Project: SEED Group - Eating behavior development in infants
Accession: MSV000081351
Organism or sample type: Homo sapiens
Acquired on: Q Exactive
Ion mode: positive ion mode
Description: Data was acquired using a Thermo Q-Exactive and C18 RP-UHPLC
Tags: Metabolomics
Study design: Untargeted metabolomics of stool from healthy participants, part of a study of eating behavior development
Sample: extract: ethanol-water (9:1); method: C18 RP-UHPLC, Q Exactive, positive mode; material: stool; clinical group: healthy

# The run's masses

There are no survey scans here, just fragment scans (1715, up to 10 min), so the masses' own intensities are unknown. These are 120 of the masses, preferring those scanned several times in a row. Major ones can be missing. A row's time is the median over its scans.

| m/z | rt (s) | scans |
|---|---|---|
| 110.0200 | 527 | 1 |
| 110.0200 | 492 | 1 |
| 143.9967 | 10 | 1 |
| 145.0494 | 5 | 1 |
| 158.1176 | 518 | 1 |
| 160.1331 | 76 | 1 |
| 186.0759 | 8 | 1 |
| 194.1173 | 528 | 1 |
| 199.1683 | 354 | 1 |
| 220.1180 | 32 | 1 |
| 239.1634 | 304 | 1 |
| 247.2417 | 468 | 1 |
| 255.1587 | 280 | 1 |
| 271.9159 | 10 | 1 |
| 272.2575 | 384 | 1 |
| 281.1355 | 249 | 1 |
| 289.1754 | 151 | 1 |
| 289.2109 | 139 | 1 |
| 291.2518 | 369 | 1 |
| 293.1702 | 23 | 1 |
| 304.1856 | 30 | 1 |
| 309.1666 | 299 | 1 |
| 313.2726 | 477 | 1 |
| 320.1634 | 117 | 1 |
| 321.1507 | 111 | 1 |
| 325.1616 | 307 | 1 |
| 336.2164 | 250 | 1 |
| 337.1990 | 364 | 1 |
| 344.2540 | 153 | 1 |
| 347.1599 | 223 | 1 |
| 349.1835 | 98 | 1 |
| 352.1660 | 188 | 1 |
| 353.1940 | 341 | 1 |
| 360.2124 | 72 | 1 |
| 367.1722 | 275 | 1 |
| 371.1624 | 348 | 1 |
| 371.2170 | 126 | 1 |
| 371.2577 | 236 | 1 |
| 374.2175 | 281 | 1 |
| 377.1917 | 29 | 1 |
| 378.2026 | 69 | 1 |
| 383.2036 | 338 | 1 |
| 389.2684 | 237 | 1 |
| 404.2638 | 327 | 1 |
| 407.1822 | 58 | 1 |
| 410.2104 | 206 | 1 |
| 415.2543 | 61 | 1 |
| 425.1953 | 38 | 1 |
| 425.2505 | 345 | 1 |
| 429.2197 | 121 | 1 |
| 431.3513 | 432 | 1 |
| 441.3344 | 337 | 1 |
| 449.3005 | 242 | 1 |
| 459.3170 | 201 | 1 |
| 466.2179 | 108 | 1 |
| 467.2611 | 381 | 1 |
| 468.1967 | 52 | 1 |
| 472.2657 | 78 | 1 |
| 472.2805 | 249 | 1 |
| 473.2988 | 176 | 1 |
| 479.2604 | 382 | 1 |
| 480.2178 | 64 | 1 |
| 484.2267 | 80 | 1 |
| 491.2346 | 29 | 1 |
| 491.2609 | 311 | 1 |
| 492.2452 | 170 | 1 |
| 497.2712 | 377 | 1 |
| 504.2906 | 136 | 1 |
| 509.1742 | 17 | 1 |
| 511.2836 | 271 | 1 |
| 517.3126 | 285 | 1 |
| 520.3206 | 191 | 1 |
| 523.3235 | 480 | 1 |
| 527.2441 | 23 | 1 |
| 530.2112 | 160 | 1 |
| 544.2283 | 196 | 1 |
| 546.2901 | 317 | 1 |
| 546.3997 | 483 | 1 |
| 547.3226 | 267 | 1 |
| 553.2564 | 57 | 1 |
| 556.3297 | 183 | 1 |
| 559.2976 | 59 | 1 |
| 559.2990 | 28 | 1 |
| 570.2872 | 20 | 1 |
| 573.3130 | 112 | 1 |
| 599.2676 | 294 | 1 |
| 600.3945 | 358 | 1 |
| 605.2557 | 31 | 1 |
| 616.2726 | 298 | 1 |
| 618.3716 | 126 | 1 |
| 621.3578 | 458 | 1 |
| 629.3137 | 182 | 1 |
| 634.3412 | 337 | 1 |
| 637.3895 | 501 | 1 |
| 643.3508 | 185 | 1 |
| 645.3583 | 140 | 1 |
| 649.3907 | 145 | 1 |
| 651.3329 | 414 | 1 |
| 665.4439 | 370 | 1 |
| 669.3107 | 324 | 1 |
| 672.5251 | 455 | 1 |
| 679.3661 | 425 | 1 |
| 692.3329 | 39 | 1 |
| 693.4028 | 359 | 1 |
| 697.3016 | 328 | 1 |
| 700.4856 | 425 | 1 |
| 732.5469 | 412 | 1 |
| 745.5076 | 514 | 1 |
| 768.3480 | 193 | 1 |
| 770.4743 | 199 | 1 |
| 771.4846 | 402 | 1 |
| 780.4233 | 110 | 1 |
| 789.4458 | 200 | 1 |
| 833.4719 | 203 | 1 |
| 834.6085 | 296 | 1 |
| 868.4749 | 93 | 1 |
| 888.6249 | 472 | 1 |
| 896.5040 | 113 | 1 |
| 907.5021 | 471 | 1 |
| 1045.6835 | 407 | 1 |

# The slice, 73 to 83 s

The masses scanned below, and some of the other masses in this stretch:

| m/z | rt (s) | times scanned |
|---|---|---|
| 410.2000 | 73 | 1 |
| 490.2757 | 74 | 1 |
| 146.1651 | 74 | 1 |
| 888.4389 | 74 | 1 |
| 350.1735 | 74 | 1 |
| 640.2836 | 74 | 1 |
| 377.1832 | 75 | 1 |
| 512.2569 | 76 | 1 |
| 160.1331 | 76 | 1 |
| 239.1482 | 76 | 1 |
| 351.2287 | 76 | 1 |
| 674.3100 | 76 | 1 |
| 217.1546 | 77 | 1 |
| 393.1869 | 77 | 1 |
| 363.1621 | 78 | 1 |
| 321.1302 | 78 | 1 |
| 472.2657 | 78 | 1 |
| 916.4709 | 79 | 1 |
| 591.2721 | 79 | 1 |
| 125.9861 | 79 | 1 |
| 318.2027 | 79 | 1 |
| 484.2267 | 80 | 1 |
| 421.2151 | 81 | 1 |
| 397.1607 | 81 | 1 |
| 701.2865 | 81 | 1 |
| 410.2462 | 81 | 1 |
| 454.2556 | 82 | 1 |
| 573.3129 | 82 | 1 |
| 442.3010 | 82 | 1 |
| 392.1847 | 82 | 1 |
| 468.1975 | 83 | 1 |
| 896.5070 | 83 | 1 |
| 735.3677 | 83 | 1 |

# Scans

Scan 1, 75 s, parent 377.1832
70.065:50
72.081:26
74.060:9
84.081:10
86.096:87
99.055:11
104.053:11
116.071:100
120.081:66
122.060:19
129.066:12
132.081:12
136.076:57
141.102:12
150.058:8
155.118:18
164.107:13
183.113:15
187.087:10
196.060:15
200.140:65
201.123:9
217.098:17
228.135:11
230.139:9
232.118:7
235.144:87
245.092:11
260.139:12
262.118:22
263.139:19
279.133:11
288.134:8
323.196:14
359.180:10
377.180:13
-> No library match. No confident formula. Fragments with one fitting formula: 164.107 C10H14NO+, 155.118 C8H15N2O+, 136.076 C8H10NO+, 132.081 C9H10N+, 129.066 C5H9N2O2+, 122.060 C7H8NO+, 120.081 C8H10N+, 116.071 C5H10NO2+, 99.055 C4H7N2O+, 86.096 C5H12N+, 84.081 C5H10N+, 74.060 C3H8NO+, 72.081 C4H10N+, 70.065 C4H8N+. Often a marker: 136.076 (tyrosine immonium), 120.081 (phenylalanine immonium), 86.096 (leucine or isoleucine immonium); isomers are possible.

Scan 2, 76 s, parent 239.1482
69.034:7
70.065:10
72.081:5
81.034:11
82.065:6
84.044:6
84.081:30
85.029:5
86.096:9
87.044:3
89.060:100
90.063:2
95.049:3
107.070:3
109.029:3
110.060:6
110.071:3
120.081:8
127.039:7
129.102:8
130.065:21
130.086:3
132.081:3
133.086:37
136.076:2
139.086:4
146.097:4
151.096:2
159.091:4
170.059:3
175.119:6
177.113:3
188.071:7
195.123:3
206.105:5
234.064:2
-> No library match. No confident formula. Fragments with one fitting formula: 133.086 C6H13O3+, 129.102 C6H13N2O+, 89.060 C4H9O2+, 86.096 C5H12N+, 84.081 C5H10N+, 84.044 C4H6NO+, 82.065 C5H8N+, 81.034 C5H5O+, 72.081 C4H10N+, 70.065 C4H8N+, 69.034 C4H5O+. Often a marker: 133.086 (polyethylene glycol unit), 89.060 (polyethylene glycol unit), 84.081 (lysine or pipecolate immonium); isomers are possible.

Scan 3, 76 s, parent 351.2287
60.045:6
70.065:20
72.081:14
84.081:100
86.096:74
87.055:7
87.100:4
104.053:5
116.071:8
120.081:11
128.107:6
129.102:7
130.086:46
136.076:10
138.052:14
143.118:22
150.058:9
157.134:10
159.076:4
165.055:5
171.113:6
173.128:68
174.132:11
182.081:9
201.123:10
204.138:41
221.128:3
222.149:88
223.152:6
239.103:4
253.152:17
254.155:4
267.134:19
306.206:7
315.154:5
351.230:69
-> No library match. Tentative formulas, best first: C19H31N2O4+ 0.10. Fragments with one fitting formula: 173.128 C8H17N2O2+, 171.113 C8H15N2O2+, 157.134 C8H17N2O+, 143.118 C7H15N2O+, 136.076 C8H10NO+, 130.086 C6H12NO2+, 129.102 C6H13N2O+, 128.107 C7H14NO+, 120.081 C8H10N+, 116.071 C5H10NO2+, 87.055 C3H7N2O+, 86.096 C5H12N+, 84.081 C5H10N+, 72.081 C4H10N+, 70.065 C4H8N+, 60.045 C2H6NO+. Often a marker: 86.096 (leucine or isoleucine immonium), 84.081 (lysine or pipecolate immonium), 70.065 (proline immonium); isomers are possible.

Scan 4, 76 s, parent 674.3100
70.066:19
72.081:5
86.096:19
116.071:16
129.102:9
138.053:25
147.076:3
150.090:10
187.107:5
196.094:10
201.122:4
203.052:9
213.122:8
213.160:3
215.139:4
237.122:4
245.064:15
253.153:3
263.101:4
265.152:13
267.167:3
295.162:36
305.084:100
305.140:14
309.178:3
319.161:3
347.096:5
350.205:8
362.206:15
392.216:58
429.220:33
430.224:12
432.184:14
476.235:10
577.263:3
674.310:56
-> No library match. No confident formula. Fragments with one fitting formula: 129.102 C6H13N2O+, 116.071 C5H10NO2+, 86.096 C5H12N+, 72.081 C4H10N+, 70.066 C4H8N+. Often a marker: 86.096 (leucine or isoleucine immonium), 70.066 (proline immonium); isomers are possible.

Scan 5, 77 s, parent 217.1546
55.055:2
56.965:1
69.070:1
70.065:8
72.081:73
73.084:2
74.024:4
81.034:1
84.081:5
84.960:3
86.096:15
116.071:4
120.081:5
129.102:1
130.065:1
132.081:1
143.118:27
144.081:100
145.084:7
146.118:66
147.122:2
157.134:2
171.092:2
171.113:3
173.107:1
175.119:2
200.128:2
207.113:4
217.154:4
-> Ion C10H21N2O3+, likely [M+H]+ of C10H20N2O3; structure open. Likely class: Carboxylic acids and derivatives.
Fragment ions:
70.065: C4H8N+ (C6H13NO3 lost)
72.081: C4H10N+ (C6H11NO3 lost)
74.024: C2H4NO2+ (C8H17NO lost)
84.081: C5H10N+ (C5H11NO3 lost)
86.096: C5H12N+ (C5H9NO3 lost)
120.081: C8H10N+
143.118: C7H15N2O+ (C3H6O2 lost)
146.118: C7H16NO2+ (C3H5NO lost)
217.154: precursor

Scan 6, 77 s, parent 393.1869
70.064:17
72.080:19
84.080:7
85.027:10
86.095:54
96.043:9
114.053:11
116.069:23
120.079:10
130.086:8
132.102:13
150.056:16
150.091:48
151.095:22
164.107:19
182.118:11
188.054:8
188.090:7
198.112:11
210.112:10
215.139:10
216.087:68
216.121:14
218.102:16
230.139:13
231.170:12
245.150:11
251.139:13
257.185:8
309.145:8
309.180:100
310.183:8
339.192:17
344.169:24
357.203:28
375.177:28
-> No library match. No confident formula. Precursor loses H2O to 375.177. Fragments with one fitting formula: 164.107 C10H14NO+, 150.091 C9H12NO+, 132.102 C6H14NO2+, 130.086 C6H12NO2+.

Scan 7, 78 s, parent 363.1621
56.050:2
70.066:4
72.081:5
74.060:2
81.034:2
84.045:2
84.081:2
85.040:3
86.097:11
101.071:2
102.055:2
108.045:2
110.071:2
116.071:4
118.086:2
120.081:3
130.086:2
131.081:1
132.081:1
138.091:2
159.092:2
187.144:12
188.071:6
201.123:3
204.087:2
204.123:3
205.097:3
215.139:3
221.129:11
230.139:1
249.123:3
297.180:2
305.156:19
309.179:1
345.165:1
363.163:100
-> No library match. No confident formula. Fragments with one fitting formula: 159.092 C10H11N2+, 138.091 C8H12NO+, 132.081 C9H10N+, 131.081 C5H11N2O2+, 130.086 C6H12NO2+, 120.081 C8H10N+, 118.086 C5H12NO2+, 116.071 C5H10NO2+, 110.071 C5H8N3+, 108.045 C6H6NO+, 102.055 C4H8NO2+, 101.071 C4H9N2O+, 86.097 C5H12N+, 85.040 C3H5N2O+, 84.081 C5H10N+, 84.045 C4H6NO+, 81.034 C5H5O+, 74.060 C3H8NO+, 72.081 C4H10N+, 70.066 C4H8N+, 56.050 C3H6N+. Often a marker: 86.097 (leucine or isoleucine immonium), 70.066 (proline immonium); isomers are possible.

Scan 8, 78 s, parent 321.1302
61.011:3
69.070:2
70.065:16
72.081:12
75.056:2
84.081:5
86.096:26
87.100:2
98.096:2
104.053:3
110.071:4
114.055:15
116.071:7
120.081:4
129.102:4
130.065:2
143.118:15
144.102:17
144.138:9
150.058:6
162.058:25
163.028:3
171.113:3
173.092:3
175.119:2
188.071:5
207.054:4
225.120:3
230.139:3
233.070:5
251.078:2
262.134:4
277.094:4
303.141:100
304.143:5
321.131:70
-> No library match. No confident formula. Fragments with one fitting formula: 144.102 C7H14NO2+, 143.118 C7H15N2O+, 116.071 C5H10NO2+, 114.055 C5H8NO2+, 86.096 C5H12N+, 84.081 C5H10N+, 72.081 C4H10N+, 70.065 C4H8N+. Often a marker: 86.096 (leucine or isoleucine immonium), 70.065 (proline immonium); isomers are possible.

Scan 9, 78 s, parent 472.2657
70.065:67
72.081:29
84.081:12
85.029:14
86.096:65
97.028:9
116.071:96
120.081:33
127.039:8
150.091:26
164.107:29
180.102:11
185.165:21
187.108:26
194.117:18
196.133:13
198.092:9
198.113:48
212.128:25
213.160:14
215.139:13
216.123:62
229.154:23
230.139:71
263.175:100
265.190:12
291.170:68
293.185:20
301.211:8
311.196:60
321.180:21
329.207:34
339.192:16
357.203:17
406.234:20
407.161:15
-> Ion formula probably C22H38N3O8+. This ion alone may not settle the call.
Fragment ions:
70.065: C4H8N+
72.081: C4H10N+
84.081: C5H10N+
85.029: C4H5O2+
86.096: C5H12N+
97.028: C5H5O2+
116.071: C5H10NO2+
120.081: C8H10N+
127.039: C6H7O3+
150.091: C9H12NO+
164.107: C10H14NO+
180.102: C10H14NO2+
185.165: C10H21N2O+
187.108: C8H15N2O3+
194.117: C11H16NO2+
196.133: C11H18NO2+
198.092: C13H12NO+
198.113: C10H16NO3+
212.128: C11H18NO3+
213.160: C11H21N2O2+
215.139: C10H19N2O3+
216.123: C10H18NO4+
229.154: C11H21N2O3+
230.139: C11H20NO4+
263.175: C15H23N2O2+
265.190: C15H25N2O2+
291.170: C16H23N2O3+ (C6H15NO5 lost)
293.185: C16H25N2O3+ (C6H13NO5 lost)
301.211: C15H29N2O4+ (C7H9NO4 lost)
311.196: C16H27N2O4+ (C6H11NO4 lost)
321.180: C17H25N2O4+ (C5H13NO4 lost)
329.207: C16H29N2O5+ (C6H9NO3 lost)
339.192: C17H27N2O5+ (C5H11NO3 lost)
357.203: C17H29N2O6+ (C5H9NO2 lost)
406.234: C21H32N3O5+

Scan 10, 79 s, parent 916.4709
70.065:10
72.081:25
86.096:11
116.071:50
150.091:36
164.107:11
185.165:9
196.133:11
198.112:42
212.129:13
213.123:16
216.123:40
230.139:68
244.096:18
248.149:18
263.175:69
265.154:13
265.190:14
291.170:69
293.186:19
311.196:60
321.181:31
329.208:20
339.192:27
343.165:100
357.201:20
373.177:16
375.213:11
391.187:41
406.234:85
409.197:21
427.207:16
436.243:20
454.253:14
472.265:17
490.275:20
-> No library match. No confident formula. Fragments with one fitting formula: 150.091 C9H12NO+, 116.071 C5H10NO2+, 86.096 C5H12N+, 72.081 C4H10N+, 70.065 C4H8N+.

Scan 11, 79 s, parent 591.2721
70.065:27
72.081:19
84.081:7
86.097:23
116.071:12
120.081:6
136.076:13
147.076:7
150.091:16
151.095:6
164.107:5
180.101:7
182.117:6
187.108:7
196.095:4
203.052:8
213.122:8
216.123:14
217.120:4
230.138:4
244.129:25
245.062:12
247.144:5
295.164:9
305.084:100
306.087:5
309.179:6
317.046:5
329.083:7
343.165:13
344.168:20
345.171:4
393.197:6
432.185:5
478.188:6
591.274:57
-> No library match. No confident formula. Fragments with one fitting formula: 147.076 C5H11N2O3+, 136.076 C8H10NO+, 120.081 C8H10N+, 116.071 C5H10NO2+, 86.097 C5H12N+, 84.081 C5H10N+, 72.081 C4H10N+, 70.065 C4H8N+. Often a marker: 86.097 (leucine or isoleucine immonium), 70.065 (proline immonium); isomers are possible.

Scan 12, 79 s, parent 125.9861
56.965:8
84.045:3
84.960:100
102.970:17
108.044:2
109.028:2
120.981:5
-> Likely calcium adduct ion: CaC3H4NO2+.

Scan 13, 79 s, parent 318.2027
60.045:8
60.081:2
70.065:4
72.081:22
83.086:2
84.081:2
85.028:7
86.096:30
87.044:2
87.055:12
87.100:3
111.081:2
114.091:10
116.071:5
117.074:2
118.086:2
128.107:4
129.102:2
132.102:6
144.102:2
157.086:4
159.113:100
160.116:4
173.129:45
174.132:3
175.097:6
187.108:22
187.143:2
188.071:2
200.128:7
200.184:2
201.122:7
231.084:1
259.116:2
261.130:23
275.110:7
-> Ion C14H28N3O5+, likely [M+H]+ of C14H27N3O5; structure open. Likely class: Carboxylic acids and derivatives.
Chance of each structure for C14H27N3O5 [M+H]+:
Ser-Val-Ile, CCC(C)C(NC(=O)C(NC(=O)C(N)CO)C(C)C)C(=O)O: 20%
Ser-Val-Leu, CC(C)CC(NC(=O)C(NC(=O)C(N)CO)C(C)C)C(=O)O: 15%
Ser-Leu-Val, CC(C)CC(NC(=O)C(N)CO)C(=O)NC(C(=O)O)C(C)C: 7%
something else: 58%
Fragment ions:
60.045: C2H6NO+
72.081: C4H10N+
85.028: C4H5O2+
86.096: C5H12N+
87.055: C3H7N2O+
114.091: C6H12NO+
116.071: C5H10NO2+
132.102: C6H14NO2+ (C8H14N2O3 lost)
159.113: C7H15N2O2+ (C7H13NO3 lost)
173.129: C8H17N2O2+ (C6H11NO3 lost)
175.097: C8H15O4+ (C6H13N3O lost)
187.108: C8H15N2O3+ (C6H13NO2 lost)
200.128: C10H18NO3+ (C4H10N2O2 lost)

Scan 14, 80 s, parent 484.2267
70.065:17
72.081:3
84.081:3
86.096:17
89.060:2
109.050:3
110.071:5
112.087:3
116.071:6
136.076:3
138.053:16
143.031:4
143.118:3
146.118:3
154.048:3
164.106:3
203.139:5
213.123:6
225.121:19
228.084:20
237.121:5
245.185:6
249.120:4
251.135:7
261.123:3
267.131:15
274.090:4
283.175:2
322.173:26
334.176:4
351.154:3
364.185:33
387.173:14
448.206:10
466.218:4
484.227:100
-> Ion C20H35N3NaO9+, likely [M+Na]+ of C20H35N3O9; structure open.
Chance of each structure for C20H35N3O9 [M+Na]+:
CC(C)CC(NC(=O)C(C)NCC(=O)C(O)C(O)C(O)CO)C(=O)N1CCCC1C(=O)O (in silico): 11%
something else: 89%
Fragment ions:
70.065: C4H8N+
72.081: C4H10N+
84.081: C5H10N+
86.096: C5H12N+
89.060: C4H9O2+
109.050: C3H9O4+
110.071: C5H8N3+
112.087: C5H10N3+
116.071: C5H10NO2+
136.076: C8H10NO+
138.053: C5H9NNaO2+
143.031: C4H8NaO4+
143.118: C7H15N2O+
146.118: C7H16NO2+
154.048: C5H9NNaO3+
164.106: C10H14NO+
203.139: C9H19N2O3+
213.123: C10H17N2O3+
225.121: C9H18N2NaO3+
228.084: C8H15NNaO5+
237.121: C10H18N2NaO3+
245.185: C12H25N2O3+
249.120: C11H18N2NaO3+
251.135: C11H20N2NaO3+
261.123: C14H17N2O3+
267.131: C11H20N2NaO4+
274.090: C9H17NNaO7+
283.175: C12H27O7+
322.173: C14H25N3NaO4+ (C6H10O5 lost)
334.176: C17H24N3O4+
364.185: C16H27N3NaO5+ (C4H8O4 lost)
387.173: C15H28N2NaO8+ (C5H7NO lost)
484.227: precursor

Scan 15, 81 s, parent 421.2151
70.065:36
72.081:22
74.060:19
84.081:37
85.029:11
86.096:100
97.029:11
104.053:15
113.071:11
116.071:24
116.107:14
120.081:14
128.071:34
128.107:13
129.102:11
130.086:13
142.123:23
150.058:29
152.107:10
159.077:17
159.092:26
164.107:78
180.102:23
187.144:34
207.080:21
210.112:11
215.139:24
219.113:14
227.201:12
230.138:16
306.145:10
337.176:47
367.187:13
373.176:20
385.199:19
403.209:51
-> Ion formula probably C18H33N2O9+. A better scan would help confirm this.
Fragment ions:
70.065: C4H8N+
72.081: C4H10N+
74.060: C3H8NO+
84.081: C5H10N+
85.029: C4H5O2+
86.096: C5H12N+
97.029: C5H5O2+
113.071: C5H9N2O+
116.071: C5H10NO2+
116.107: C6H14NO+
120.081: C8H10N+
128.071: C6H10NO2+
128.107: C7H14NO+
129.102: C6H13N2O+
130.086: C6H12NO2+
142.123: C8H16NO+
152.107: C9H14NO+
159.077: C6H11N2O3+
159.092: C10H11N2+
164.107: C10H14NO+
180.102: C10H14NO2+
187.144: C9H19N2O2+
207.080: C15H11O+
210.112: C11H16NO3+
215.139: C10H19N2O3+
219.113: C12H15N2O2+
227.201: C14H27O2+ (C4H6N2O7 lost)
230.138: C11H20NO4+ (C7H13NO5 lost)
306.145: C17H22O5+•
337.176: C17H25N2O5+
367.187: C18H27N2O6+ (3 H2O lost)
403.209: C18H31N2O8+ (H2O lost)

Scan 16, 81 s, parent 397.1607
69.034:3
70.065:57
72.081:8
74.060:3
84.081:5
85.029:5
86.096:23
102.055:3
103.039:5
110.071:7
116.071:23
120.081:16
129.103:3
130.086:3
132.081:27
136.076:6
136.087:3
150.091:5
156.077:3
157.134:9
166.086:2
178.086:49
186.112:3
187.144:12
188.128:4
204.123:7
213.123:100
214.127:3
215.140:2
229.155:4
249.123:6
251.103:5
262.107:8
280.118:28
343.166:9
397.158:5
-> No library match. Tentative formulas, best first: C18H25N2O8+ 0.48. Fragments with one fitting formula: 157.134 C8H17N2O+, 136.076 C8H10NO+, 132.081 C9H10N+, 120.081 C8H10N+, 116.071 C5H10NO2+, 86.096 C5H12N+, 85.029 C4H5O2+, 84.081 C5H10N+, 72.081 C4H10N+, 70.065 C4H8N+. Often a marker: 120.081 (phenylalanine immonium), 86.096 (leucine or isoleucine immonium), 70.065 (proline immonium); isomers are possible.

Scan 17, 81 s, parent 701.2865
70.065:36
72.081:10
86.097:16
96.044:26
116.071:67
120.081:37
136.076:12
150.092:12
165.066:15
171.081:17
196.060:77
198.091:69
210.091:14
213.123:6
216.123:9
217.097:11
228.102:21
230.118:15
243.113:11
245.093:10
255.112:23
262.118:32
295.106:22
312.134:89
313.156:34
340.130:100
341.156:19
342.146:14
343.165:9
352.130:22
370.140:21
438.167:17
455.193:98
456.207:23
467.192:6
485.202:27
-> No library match. No confident formula. Fragments with one fitting formula: 150.092 C9H12NO+, 136.076 C8H10NO+, 120.081 C8H10N+, 116.071 C5H10NO2+, 96.044 C5H6NO+, 86.097 C5H12N+, 72.081 C4H10N+, 70.065 C4H8N+. Often a marker: 120.081 (phenylalanine immonium), 86.097 (leucine or isoleucine immonium), 70.065 (proline immonium); isomers are possible.

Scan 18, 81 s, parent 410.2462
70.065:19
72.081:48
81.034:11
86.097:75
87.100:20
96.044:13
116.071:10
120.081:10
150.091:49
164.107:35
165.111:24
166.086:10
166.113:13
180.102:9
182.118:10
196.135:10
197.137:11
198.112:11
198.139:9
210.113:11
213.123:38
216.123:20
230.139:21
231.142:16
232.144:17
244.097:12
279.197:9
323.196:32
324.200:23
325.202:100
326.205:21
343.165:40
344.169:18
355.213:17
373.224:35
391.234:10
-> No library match. No confident formula. Fragments with one fitting formula: 164.107 C10H14NO+, 150.091 C9H12NO+, 120.081 C8H10N+, 116.071 C5H10NO2+, 96.044 C5H6NO+, 86.097 C5H12N+, 81.034 C5H5O+, 72.081 C4H10N+, 70.065 C4H8N+. Often a marker: 86.097 (leucine or isoleucine immonium), 70.065 (proline immonium); isomers are possible.

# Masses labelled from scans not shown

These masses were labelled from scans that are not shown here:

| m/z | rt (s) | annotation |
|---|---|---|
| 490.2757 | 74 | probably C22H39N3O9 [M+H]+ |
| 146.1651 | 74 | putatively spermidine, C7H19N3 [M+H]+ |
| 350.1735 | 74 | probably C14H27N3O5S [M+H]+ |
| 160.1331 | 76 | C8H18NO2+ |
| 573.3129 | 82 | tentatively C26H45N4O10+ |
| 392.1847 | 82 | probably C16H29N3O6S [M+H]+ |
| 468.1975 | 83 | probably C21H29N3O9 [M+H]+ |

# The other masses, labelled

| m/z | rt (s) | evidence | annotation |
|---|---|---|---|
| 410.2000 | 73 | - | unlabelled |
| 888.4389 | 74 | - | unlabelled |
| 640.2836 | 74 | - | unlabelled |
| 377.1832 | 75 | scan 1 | unlabelled |
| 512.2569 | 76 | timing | probably [M+Na]+ of the molecule that gives 490.2757 (C22H39N3O9) |
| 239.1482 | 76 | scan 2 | unlabelled |
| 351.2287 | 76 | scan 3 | unlabelled |
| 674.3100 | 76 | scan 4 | unlabelled |
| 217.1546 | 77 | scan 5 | probably C10H20N2O3 [M+H]+ |
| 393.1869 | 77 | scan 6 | unlabelled |
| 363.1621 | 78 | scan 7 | unlabelled |
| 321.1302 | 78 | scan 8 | unlabelled |
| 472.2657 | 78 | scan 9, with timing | probably [M+H-H2O]+ of the molecule that gives 490.2757 (C22H39N3O9) |
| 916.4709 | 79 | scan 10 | unlabelled |
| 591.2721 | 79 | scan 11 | unlabelled |
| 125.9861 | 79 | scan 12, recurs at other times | probably a calcium adduct ion (perhaps background, or a peak's tail) |
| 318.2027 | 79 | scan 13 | probably C14H27N3O5 [M+H]+ |
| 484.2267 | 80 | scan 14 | probably C20H35N3O9 [M+Na]+ |
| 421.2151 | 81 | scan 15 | tentatively C18H33N2O9+ |
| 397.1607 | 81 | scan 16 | unlabelled |
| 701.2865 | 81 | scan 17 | unlabelled |
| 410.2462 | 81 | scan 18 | unlabelled |
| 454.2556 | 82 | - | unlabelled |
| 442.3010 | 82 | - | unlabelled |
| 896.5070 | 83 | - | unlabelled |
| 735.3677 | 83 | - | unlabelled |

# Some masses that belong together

- At 74 s, 3 masses probably come from one molecule, C22H39N3O9: 490.2757 [M+H]+, 512.2569 [M+Na]+ and 472.2657 [M+H-H2O]+.